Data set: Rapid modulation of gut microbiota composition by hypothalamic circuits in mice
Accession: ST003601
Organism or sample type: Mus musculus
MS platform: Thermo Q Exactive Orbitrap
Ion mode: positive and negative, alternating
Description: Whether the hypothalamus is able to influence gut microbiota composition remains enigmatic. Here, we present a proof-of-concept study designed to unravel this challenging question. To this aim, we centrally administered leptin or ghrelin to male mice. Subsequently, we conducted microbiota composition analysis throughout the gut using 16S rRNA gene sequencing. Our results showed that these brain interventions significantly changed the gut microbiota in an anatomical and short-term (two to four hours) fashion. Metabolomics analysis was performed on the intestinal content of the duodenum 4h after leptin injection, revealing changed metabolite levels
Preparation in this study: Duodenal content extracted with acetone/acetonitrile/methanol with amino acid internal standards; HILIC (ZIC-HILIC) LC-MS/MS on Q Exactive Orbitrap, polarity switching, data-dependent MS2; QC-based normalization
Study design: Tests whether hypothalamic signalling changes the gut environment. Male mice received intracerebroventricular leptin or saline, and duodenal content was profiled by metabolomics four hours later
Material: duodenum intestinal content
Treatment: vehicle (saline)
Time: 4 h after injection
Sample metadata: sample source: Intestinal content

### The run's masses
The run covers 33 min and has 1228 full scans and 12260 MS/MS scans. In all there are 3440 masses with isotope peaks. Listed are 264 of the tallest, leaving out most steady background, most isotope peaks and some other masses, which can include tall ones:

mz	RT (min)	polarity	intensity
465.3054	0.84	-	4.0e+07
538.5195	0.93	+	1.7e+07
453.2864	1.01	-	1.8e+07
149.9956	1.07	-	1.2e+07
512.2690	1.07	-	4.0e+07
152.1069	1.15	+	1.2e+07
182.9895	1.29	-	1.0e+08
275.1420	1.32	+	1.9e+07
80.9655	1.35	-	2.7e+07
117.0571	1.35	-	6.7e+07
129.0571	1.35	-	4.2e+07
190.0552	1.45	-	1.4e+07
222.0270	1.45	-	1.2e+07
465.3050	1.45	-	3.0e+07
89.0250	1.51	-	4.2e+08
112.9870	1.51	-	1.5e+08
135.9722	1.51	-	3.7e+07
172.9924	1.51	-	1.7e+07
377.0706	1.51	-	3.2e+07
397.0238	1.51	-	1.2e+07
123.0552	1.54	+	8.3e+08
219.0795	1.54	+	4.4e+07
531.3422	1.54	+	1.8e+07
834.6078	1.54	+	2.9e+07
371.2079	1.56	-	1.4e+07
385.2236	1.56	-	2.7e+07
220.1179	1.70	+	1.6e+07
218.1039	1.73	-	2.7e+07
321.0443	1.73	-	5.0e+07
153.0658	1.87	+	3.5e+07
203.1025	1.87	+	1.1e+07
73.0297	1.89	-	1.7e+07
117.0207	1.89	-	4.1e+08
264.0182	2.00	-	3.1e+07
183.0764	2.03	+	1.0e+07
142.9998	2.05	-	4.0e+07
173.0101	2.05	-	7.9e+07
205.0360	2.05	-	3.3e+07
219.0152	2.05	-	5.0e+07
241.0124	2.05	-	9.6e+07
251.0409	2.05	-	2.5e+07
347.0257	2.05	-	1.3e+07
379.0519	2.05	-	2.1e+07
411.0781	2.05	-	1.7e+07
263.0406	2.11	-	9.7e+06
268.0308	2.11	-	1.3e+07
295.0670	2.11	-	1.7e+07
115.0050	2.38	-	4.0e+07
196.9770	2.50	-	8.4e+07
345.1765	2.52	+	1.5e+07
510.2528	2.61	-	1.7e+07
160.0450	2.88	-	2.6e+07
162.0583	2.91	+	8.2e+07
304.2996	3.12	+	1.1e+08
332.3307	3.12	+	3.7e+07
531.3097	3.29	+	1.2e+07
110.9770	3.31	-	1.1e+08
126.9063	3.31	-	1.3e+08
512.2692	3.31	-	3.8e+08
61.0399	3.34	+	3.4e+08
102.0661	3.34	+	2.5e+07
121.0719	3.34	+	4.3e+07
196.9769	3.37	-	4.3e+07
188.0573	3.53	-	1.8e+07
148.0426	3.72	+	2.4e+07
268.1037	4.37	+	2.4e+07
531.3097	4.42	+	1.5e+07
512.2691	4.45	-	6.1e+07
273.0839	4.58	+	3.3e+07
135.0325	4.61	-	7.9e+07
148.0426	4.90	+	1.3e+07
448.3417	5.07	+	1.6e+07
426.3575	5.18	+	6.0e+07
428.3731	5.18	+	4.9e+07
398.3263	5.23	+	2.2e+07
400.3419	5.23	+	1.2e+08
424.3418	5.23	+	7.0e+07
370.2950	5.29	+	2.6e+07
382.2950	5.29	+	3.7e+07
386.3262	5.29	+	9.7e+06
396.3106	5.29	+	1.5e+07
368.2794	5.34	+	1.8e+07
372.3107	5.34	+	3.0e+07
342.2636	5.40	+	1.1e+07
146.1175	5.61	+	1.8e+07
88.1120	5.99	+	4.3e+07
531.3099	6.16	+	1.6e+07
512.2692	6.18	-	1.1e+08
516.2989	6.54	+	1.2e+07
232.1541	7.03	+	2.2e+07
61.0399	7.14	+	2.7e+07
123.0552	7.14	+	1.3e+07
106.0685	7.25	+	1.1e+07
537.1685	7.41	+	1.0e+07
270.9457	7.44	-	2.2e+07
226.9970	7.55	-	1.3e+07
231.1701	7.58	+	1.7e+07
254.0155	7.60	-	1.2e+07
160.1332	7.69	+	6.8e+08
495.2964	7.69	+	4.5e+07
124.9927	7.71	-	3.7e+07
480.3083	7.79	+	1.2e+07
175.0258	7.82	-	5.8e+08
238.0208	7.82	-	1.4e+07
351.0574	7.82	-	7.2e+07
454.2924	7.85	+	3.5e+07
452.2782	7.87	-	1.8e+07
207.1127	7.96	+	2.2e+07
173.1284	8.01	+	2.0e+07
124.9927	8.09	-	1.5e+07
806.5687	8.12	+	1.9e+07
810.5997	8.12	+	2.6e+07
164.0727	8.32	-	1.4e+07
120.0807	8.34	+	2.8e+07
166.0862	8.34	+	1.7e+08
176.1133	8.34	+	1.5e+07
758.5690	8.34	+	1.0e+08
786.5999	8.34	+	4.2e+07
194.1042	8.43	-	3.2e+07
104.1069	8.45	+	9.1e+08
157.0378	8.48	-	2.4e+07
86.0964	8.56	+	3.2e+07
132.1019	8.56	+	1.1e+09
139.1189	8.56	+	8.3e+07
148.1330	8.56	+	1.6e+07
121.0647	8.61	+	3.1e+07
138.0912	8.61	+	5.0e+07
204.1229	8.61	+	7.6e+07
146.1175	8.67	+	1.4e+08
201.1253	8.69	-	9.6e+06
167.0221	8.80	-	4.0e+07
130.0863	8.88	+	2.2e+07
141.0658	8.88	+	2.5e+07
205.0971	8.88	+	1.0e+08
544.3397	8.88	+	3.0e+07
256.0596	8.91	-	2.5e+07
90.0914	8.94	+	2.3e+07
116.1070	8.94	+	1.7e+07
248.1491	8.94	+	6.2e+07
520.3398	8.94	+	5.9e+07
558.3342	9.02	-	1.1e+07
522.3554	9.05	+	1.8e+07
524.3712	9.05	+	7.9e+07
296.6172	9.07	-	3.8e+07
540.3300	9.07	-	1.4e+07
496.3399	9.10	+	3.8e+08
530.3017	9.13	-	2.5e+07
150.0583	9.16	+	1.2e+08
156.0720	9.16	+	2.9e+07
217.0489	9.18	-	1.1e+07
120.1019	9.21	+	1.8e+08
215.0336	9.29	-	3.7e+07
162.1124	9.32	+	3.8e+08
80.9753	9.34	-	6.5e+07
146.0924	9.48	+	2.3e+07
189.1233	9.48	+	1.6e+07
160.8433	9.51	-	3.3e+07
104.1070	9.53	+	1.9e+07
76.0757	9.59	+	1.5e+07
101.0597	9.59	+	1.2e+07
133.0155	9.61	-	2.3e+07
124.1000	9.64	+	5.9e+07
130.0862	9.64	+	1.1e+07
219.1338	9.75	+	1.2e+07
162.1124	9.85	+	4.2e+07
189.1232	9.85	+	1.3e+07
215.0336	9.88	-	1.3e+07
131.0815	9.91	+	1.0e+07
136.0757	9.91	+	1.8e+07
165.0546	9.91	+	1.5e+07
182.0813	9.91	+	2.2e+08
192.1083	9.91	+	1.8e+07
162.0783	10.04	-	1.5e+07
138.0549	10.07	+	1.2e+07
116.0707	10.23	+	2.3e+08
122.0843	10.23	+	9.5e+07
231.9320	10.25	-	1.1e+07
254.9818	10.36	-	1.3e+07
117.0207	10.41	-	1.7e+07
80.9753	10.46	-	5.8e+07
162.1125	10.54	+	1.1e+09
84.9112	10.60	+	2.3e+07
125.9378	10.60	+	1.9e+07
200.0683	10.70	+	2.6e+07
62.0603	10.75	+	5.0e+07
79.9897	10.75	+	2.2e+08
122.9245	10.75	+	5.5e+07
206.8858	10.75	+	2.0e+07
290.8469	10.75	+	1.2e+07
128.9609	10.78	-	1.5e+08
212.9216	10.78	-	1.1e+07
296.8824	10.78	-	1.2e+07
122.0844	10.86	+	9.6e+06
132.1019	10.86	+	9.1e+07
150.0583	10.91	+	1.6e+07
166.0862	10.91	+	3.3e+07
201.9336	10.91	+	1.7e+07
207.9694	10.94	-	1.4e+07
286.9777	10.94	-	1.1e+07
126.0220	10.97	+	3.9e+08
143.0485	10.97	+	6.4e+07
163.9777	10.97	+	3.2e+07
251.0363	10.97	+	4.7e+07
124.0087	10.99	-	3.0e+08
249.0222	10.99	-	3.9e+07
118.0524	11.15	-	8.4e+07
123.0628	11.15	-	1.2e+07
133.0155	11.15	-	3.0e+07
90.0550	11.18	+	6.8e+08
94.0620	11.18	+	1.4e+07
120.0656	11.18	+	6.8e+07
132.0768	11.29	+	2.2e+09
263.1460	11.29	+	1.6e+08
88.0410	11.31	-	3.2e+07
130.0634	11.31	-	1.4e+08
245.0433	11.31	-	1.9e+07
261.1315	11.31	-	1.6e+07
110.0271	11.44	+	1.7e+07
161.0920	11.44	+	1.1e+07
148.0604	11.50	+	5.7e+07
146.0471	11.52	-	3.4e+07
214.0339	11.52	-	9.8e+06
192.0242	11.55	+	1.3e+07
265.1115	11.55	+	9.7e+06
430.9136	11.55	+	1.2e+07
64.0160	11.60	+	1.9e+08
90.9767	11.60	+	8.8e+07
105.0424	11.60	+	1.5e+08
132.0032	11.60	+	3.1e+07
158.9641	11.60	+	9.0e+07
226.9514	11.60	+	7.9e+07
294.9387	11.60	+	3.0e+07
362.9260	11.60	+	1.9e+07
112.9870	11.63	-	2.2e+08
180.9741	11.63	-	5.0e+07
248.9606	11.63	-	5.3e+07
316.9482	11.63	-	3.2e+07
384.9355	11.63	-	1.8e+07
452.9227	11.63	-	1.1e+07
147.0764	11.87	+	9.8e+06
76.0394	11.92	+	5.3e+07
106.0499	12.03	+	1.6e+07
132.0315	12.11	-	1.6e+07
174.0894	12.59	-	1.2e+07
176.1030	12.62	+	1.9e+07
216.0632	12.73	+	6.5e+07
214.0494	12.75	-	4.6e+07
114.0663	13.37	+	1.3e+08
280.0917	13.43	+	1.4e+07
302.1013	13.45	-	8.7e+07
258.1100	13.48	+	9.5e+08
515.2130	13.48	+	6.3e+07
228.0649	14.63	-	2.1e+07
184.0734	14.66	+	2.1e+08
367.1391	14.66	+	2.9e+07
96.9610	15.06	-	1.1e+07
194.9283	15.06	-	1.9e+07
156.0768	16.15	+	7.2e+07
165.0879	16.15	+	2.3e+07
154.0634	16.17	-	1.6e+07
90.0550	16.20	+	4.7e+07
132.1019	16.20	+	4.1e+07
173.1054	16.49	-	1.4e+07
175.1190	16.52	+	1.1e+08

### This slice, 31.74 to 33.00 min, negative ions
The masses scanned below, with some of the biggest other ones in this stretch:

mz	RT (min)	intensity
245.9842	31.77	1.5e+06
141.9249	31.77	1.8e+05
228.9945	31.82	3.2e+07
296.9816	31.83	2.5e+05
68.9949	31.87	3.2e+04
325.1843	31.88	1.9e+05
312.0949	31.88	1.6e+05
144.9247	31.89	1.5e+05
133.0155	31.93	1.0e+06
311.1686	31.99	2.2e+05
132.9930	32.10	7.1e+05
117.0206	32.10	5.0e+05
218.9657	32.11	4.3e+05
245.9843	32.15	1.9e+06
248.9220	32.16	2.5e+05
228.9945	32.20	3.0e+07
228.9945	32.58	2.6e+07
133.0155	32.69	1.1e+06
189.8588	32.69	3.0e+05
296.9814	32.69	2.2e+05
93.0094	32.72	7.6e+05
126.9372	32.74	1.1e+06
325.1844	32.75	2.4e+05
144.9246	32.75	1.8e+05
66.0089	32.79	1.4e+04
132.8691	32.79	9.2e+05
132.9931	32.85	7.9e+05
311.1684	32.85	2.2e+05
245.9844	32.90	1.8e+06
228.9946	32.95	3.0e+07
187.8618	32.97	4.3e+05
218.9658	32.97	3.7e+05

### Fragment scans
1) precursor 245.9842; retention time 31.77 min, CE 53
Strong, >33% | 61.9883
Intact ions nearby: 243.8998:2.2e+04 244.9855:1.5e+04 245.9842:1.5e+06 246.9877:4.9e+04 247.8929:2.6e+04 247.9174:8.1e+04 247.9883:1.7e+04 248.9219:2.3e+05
Ranked ion formulas (unconfirmed): C4H9NO7PS- 0.28.

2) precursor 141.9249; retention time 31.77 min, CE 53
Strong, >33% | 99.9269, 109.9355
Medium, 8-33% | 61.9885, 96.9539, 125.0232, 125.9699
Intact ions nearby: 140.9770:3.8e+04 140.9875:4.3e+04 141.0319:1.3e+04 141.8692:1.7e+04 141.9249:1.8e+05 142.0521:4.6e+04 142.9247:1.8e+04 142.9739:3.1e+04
Likely inorganic or metal-containing ion. A better scan would help confirm this. Confidence 0.78.

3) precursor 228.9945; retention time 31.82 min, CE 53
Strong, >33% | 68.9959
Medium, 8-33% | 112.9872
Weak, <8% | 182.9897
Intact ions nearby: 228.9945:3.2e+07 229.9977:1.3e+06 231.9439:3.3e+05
Best ion formula, uncertain: C4H3F6O4-. Confidence 0.84.
Fragment ions: 68.9959 = CF3- (C3H3F3O4 lost) | 182.9897 = C3HF6O2- (CH2O2 lost)

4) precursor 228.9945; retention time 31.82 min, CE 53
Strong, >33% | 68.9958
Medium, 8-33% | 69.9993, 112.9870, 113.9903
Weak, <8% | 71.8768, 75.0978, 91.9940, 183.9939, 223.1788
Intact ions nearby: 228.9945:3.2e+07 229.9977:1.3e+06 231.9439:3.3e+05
Composition C4H3F6O4-; not identified further. A better scan would help confirm this. Confidence 0.97.
Fragment ions: 68.9958 = CF3- (C3H3F3O4 lost)

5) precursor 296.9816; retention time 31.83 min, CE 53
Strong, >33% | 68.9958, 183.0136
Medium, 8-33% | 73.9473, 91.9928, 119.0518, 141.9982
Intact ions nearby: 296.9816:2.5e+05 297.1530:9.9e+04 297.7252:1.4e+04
Best ion formula, uncertain: C5H4F6NaO6-. This ion alone may not settle the call.

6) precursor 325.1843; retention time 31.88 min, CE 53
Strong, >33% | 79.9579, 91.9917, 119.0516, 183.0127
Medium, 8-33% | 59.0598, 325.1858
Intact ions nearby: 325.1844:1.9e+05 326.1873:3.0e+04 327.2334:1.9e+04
Likely formula C18H30O3S ([M-H]-, ion C18H29O3S-). Confidence 0.78. Class: Benzene and substituted derivatives.
Fragment ions: 183.0127 = C8H7O3S- (C10H22 lost) | 325.1858 = C18H29O3S- (precursor)
Structure candidates for C18H30O3S [M-H]-, most likely first: 4-dodecan-3-ylbenzenesulfonic acid, CCCCCCCCCC(CC)c1ccc(S(=O)(=O)O)cc1, p=7% | 4-dodecan-5-ylbenzenesulfonic acid, CCCCCCCC(CCCC)c1ccc(S(=O)(=O)O)cc1, p=4% | 4-dodecan-2-ylbenzenesulfonic acid, CCCCCCCCCCC(C)c1ccc(S(=O)(=O)O)cc1, p=4% | 4-dodecan-4-ylbenzenesulfonic acid, CCCCCCCCC(CCC)c1ccc(S(=O)(=O)O)cc1, p=4% | 4-dodecan-6-ylbenzenesulfonic acid, CCCCCCC(CCCCC)c1ccc(S(=O)(=O)O)cc1, p=4% | other, p=77%

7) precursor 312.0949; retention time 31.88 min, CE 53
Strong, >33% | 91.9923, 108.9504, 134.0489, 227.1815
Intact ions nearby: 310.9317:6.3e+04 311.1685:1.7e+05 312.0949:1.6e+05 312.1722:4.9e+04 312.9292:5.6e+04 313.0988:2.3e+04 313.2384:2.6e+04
Tentatively Adenosine, Nc1ncnc2c1ncn2C1OC(CO)C(O)C1O or a related isomer (C10H13N5O4, [M+HCOO]-). Some main peaks are unassigned, so the spectrum may be mixed.

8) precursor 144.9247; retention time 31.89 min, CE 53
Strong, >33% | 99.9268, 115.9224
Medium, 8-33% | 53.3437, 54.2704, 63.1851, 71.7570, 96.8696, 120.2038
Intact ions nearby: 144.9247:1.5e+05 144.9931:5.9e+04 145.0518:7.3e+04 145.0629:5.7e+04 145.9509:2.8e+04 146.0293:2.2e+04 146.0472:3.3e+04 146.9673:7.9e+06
Likely inorganic or metal-containing ion. A better scan would help confirm this. Confidence 0.78. The spectrum may be mixed.

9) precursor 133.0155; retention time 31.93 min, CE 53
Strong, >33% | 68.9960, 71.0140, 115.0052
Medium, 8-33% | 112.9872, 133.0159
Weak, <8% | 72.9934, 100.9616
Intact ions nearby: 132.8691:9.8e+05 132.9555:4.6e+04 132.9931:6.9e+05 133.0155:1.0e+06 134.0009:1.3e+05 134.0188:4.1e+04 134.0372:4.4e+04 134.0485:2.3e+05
Best ion formula, uncertain: C5HN4O-. A better scan would help confirm this. Some main peaks are unassigned, so the spectrum may be mixed. The spectrum may be mixed.

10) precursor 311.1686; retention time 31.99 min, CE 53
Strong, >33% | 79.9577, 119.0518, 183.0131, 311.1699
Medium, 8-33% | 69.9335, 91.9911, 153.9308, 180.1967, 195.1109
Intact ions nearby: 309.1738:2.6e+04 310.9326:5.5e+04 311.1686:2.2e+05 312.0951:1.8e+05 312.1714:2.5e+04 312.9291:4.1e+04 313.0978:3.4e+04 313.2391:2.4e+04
Likely formula C17H28O3S ([M-H]-, ion C17H27O3S-). Confidence 0.96.
Fragment ions: 183.0131 = C8H7O3S- (C9H20 lost) | 311.1699 = C17H27O3S- (precursor)
Structure candidates for C17H28O3S [M-H]-, most likely first: 4-undecan-3-ylbenzenesulfonic acid, CCCCCCCCC(CC)c1ccc(S(=O)(=O)O)cc1, p=10% | C11-LAS, CCCCCCC(CCCC)c1ccc(S(=O)(=O)O)cc1, p=7% | 4-undecan-6-ylbenzenesulfonic acid, CCCCCC(CCCCC)c1ccc(S(=O)(=O)O)cc1, p=5% | 4-undecan-2-ylbenzenesulfonic acid, CCCCCCCCCC(C)c1ccc(S(=O)(=O)O)cc1, p=4% | other, p=74%

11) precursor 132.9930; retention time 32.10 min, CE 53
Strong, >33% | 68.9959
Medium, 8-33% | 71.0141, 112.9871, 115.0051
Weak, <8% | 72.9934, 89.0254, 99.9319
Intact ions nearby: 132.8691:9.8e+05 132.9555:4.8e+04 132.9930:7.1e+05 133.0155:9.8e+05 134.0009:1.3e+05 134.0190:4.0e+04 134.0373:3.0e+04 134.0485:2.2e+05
Fragments with one fitting formula: 71.0141 C3H3O2-. The spectrum may be mixed.

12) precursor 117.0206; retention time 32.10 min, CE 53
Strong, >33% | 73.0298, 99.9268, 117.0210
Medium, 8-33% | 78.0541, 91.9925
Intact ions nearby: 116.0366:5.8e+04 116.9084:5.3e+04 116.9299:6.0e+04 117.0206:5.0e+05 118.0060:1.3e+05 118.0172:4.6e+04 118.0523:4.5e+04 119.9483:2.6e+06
Likely inorganic or metal-containing ion. A better scan would help confirm this. Confidence 0.78.

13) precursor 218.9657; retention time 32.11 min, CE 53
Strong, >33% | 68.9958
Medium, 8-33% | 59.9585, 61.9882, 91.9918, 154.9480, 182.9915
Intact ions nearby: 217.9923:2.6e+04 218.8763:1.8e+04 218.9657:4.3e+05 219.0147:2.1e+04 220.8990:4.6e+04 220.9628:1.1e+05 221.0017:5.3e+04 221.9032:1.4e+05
Best ion formula, uncertain: C3H2ClF6O2-. A better scan would help confirm this. Confidence 0.82.
Fragment ions: 68.9958 = CF3- (C2H2ClF3O2 lost)

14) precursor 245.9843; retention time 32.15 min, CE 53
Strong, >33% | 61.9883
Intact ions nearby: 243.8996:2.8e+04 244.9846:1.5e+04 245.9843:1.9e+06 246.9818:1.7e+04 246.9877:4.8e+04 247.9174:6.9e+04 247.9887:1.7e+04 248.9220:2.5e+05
Ranked ion formulas (unconfirmed): C4H9NO7PS- 0.67.

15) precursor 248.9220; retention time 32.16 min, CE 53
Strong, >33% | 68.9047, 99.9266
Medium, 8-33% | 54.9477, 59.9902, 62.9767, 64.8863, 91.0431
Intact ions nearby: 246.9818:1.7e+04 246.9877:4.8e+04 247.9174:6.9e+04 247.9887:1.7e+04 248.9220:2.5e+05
Likely inorganic or metal-containing ion. Confidence 0.65.

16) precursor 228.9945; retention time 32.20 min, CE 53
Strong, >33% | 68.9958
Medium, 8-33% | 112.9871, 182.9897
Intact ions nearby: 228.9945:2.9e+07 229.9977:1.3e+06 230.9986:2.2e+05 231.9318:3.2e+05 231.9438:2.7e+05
Best ion formula, uncertain: C4H3F6O4-. Confidence 0.84.
Fragment ions: 68.9958 = CF3- (C3H3F3O4 lost) | 182.9897 = C3HF6O2- (CH2O2 lost)

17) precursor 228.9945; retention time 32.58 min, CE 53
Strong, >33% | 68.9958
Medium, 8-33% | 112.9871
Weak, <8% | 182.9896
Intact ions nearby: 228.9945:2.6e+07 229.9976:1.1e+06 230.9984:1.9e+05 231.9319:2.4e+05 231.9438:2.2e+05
Best ion formula, uncertain: C4H3F6O4-. Confidence 0.84.
Fragment ions: 68.9958 = CF3- (C3H3F3O4 lost) | 182.9896 = C3HF6O2- (CH2O2 lost)

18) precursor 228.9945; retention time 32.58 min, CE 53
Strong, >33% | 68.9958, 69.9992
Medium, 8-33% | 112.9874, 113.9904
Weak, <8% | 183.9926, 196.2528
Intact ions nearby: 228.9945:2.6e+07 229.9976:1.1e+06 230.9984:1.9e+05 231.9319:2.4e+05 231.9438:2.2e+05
Composition C4H3F6O4-; not identified further. Confidence 0.96. Class: Organooxygen compounds. A better scan would help confirm this.
Fragment ions: 68.9958 = CF3- (C3H3F3O4 lost)

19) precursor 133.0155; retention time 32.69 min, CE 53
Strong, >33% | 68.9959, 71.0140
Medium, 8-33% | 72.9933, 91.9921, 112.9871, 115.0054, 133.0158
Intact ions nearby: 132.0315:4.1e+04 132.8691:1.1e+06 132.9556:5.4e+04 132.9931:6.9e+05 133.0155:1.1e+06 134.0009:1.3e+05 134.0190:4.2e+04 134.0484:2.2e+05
Fragments with one fitting formula: 72.9933 C2HO3-, 71.0140 C3H3O2-. The spectrum may be mixed.

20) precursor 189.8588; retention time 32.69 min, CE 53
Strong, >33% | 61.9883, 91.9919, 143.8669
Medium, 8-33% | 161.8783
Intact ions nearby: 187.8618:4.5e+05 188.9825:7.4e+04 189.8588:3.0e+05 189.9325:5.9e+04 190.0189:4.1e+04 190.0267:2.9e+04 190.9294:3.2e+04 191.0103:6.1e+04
Likely inorganic or metal-containing ion. A better scan would help confirm this. Confidence 0.78.

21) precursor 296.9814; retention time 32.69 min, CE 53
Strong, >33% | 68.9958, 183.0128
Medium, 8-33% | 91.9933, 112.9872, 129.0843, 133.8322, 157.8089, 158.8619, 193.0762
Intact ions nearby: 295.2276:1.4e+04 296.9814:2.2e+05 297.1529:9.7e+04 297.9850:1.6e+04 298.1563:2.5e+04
Composition C5H4F6NaO6-; not identified further. This ion alone may not settle the call. Some main peaks are unassigned, so the spectrum may be mixed.

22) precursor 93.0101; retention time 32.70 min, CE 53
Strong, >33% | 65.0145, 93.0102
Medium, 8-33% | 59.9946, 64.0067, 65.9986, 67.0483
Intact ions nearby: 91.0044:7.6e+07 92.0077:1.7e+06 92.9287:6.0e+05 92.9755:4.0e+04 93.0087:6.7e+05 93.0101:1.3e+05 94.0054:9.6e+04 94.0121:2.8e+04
Losses from the precursor: HCN to 65.9986, CO to 65.0145. The spectrum may be mixed.

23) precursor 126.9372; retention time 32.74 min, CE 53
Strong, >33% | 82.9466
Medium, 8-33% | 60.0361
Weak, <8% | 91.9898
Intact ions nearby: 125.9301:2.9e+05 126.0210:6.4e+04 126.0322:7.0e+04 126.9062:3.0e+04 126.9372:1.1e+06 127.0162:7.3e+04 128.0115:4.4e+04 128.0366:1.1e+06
Likely inorganic or metal-containing ion. A better scan would help confirm this. Confidence 0.78.

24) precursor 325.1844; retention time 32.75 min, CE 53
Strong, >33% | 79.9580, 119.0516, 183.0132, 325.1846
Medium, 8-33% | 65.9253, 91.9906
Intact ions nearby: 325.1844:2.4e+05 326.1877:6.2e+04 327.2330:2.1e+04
Likely formula C18H30O3S ([M-H]-, ion C18H29O3S-). Confidence 0.78. Class: Benzene and substituted derivatives.
Fragment ions: 183.0132 = C8H7O3S- (C10H22 lost) | 325.1846 = C18H29O3S- (precursor)
Structure candidates for C18H30O3S [M-H]-, most likely first: 4-dodecan-3-ylbenzenesulfonic acid, CCCCCCCCCC(CC)c1ccc(S(=O)(=O)O)cc1, p=7% | 4-dodecan-5-ylbenzenesulfonic acid, CCCCCCCC(CCCC)c1ccc(S(=O)(=O)O)cc1, p=4% | 4-dodecan-2-ylbenzenesulfonic acid, CCCCCCCCCCC(C)c1ccc(S(=O)(=O)O)cc1, p=4% | 4-dodecan-4-ylbenzenesulfonic acid, CCCCCCCCC(CCC)c1ccc(S(=O)(=O)O)cc1, p=4% | 4-dodecan-6-ylbenzenesulfonic acid, CCCCCCC(CCCCC)c1ccc(S(=O)(=O)O)cc1, p=4% | other, p=77%

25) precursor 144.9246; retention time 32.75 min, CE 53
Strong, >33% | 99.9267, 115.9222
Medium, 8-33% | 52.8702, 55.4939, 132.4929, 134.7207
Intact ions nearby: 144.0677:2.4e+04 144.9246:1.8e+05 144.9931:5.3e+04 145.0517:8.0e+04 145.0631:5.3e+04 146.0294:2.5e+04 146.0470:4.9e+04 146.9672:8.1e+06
Likely inorganic or metal-containing ion. Confidence 0.80. The spectrum may be mixed.

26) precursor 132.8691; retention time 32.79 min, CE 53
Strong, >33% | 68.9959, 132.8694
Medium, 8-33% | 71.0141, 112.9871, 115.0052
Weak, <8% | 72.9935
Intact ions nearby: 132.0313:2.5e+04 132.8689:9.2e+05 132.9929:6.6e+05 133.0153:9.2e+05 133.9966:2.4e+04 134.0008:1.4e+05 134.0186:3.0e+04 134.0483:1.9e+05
Unassigned. The spectrum may be mixed.

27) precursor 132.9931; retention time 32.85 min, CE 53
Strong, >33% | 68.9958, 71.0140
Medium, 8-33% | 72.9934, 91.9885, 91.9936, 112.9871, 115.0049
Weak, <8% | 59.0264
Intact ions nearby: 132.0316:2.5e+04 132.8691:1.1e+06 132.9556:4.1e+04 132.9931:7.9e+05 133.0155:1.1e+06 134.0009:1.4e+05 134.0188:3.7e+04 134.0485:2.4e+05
Fragments with one fitting formula: 71.0140 C3H3O2-. The spectrum may be mixed.

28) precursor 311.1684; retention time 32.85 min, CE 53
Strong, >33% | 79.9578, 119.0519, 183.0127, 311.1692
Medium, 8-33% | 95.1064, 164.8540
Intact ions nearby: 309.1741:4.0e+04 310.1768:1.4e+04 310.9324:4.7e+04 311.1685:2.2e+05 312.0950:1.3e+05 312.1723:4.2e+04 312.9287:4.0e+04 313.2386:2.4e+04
Likely formula C17H28O3S ([M-H]-, ion C17H27O3S-). Confidence 0.93.
Fragment ions: 183.0127 = C8H7O3S- (C9H20 lost) | 311.1692 = C17H27O3S- (precursor)
Structure candidates for C17H28O3S [M-H]-, most likely first: 4-undecan-3-ylbenzenesulfonic acid, CCCCCCCCC(CC)c1ccc(S(=O)(=O)O)cc1, p=27% | C11-LAS, CCCCCCC(CCCC)c1ccc(S(=O)(=O)O)cc1, p=12% | 4-undecan-6-ylbenzenesulfonic acid, CCCCCC(CCCCC)c1ccc(S(=O)(=O)O)cc1, p=9% | 4-undecan-2-ylbenzenesulfonic acid, CCCCCCCCCC(C)c1ccc(S(=O)(=O)O)cc1, p=5% | 4-undecan-4-ylbenzenesulfonic acid, CCCCCCCC(CCC)c1ccc(S(=O)(=O)O)cc1 (in silico), p=3% | other, p=44%

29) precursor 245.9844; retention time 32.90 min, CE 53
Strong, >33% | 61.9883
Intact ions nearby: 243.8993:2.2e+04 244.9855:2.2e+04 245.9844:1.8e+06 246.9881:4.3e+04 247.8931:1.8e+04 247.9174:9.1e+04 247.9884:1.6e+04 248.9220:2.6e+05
Ranked ion formulas (unconfirmed): C4H9NO7PS- 0.18.

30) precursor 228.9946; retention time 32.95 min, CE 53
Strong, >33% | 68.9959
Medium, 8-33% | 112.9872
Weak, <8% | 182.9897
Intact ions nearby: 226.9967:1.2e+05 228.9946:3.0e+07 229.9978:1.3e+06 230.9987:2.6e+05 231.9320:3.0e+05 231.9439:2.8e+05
Best ion formula, uncertain: C4H3F6O4-. Confidence 0.84.
Fragment ions: 68.9959 = CF3- (C3H3F3O4 lost) | 182.9897 = C3HF6O2- (CH2O2 lost)

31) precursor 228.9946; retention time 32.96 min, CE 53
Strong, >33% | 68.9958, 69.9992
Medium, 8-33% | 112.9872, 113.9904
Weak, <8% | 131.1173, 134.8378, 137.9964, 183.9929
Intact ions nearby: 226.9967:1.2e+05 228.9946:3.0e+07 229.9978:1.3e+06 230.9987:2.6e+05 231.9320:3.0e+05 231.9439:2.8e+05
Composition C4H3F6O4-; not identified further. Confidence 0.97. Class: Organooxygen compounds. A better scan would help confirm this.
Fragment ions: 68.9958 = CF3- (C3H3F3O4 lost)

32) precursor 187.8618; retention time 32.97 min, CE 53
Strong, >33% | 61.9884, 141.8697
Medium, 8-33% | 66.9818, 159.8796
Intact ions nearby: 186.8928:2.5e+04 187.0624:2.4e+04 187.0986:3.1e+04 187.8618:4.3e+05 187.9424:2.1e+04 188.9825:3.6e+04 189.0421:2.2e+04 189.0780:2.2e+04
Likely inorganic or metal-containing ion. Confidence 0.80.

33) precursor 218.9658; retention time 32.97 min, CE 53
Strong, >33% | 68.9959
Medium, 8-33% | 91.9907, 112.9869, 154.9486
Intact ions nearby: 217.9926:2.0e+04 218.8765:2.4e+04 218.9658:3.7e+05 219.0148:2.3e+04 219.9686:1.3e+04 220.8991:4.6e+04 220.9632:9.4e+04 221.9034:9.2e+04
Tentatively 1,1,1,3,3,3-hexafluoropropane-2,2-diol, OC(O)(C(F)(F)F)C(F)(F)F or a related isomer (C3H2F6O2, [M+Cl]-). Confidence 0.51.
Fragment ions: 68.9959 = CF3- (C2H2ClF3O2 lost)
Structure candidates for C3H2F6O2 [M+Cl]-, most likely first: 1,1,1,3,3,3-hexafluoropropane-2,2-diol, OC(O)(C(F)(F)F)C(F)(F)F, p=47% | other, p=53%

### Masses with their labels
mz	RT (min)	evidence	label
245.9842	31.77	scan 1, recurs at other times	no label (perhaps background, or a peak's tail)
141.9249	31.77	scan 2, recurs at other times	probably an inorganic or metal-containing ion (perhaps background, or a peak's tail)
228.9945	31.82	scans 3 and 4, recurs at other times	tentatively C4H3F6O4- (perhaps background, or a peak's tail)
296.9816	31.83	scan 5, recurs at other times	tentatively C5H4F6NaO6- (perhaps background, or a peak's tail)
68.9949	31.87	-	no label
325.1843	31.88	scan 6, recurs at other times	probably C18H30O3S [M-H]- (perhaps background, or a peak's tail)
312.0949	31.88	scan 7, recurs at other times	tentatively Adenosine or an isomer, C10H13N5O4 [M+HCOO]- (the spectrum may be mixed) (perhaps background, or a peak's tail)
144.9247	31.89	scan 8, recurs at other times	probably an inorganic or metal-containing ion (perhaps background, or a peak's tail)
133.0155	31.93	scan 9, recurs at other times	tentatively C5HN4O- (the spectrum may be mixed) (perhaps background, or a peak's tail)
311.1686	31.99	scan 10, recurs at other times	probably C17H28O3S [M-H]- (perhaps background, or a peak's tail)
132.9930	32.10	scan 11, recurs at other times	no label (perhaps background, or a peak's tail)
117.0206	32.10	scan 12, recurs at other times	probably an inorganic or metal-containing ion (perhaps background, or a peak's tail)
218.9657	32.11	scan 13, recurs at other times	tentatively C3H2ClF6O2- (perhaps background, or a peak's tail)
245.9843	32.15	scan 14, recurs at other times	no label (perhaps background, or a peak's tail)
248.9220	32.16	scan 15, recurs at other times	probably an inorganic or metal-containing ion (perhaps background, or a peak's tail)
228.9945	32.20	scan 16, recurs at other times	tentatively C4H3F6O4- (perhaps background, or a peak's tail)
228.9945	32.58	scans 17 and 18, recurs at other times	tentatively C4H3F6O4- (perhaps background, or a peak's tail)
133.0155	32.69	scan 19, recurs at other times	no label (perhaps background, or a peak's tail)
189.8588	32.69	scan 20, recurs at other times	probably an inorganic or metal-containing ion (perhaps background, or a peak's tail)
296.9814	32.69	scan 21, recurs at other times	probably C5H4F6NaO6- (the spectrum may be mixed) (perhaps background, or a peak's tail)
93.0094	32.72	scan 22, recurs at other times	no label (perhaps background, or a peak's tail)
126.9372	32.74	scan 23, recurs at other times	probably an inorganic or metal-containing ion (perhaps background, or a peak's tail)
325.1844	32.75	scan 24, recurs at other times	probably C18H30O3S [M-H]- (perhaps background, or a peak's tail)
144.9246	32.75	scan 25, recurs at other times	probably an inorganic or metal-containing ion (perhaps background, or a peak's tail)
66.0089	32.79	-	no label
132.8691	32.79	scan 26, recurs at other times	no label (perhaps background, or a peak's tail)
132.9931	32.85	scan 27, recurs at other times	no label (perhaps background, or a peak's tail)
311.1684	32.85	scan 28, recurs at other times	probably C17H28O3S [M-H]- (perhaps background, or a peak's tail)
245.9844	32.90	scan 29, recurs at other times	no label (perhaps background, or a peak's tail)
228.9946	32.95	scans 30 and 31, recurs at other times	tentatively C4H3F6O4- (perhaps background, or a peak's tail)
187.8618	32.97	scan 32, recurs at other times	probably an inorganic or metal-containing ion (perhaps background, or a peak's tail)
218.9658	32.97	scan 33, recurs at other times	tentatively 1,1,1,3,3,3-hexafluoropropane-2,2-diol or an isomer, C3H2F6O2 [M+Cl]-, usually a lab contaminant (perhaps background, or a peak's tail)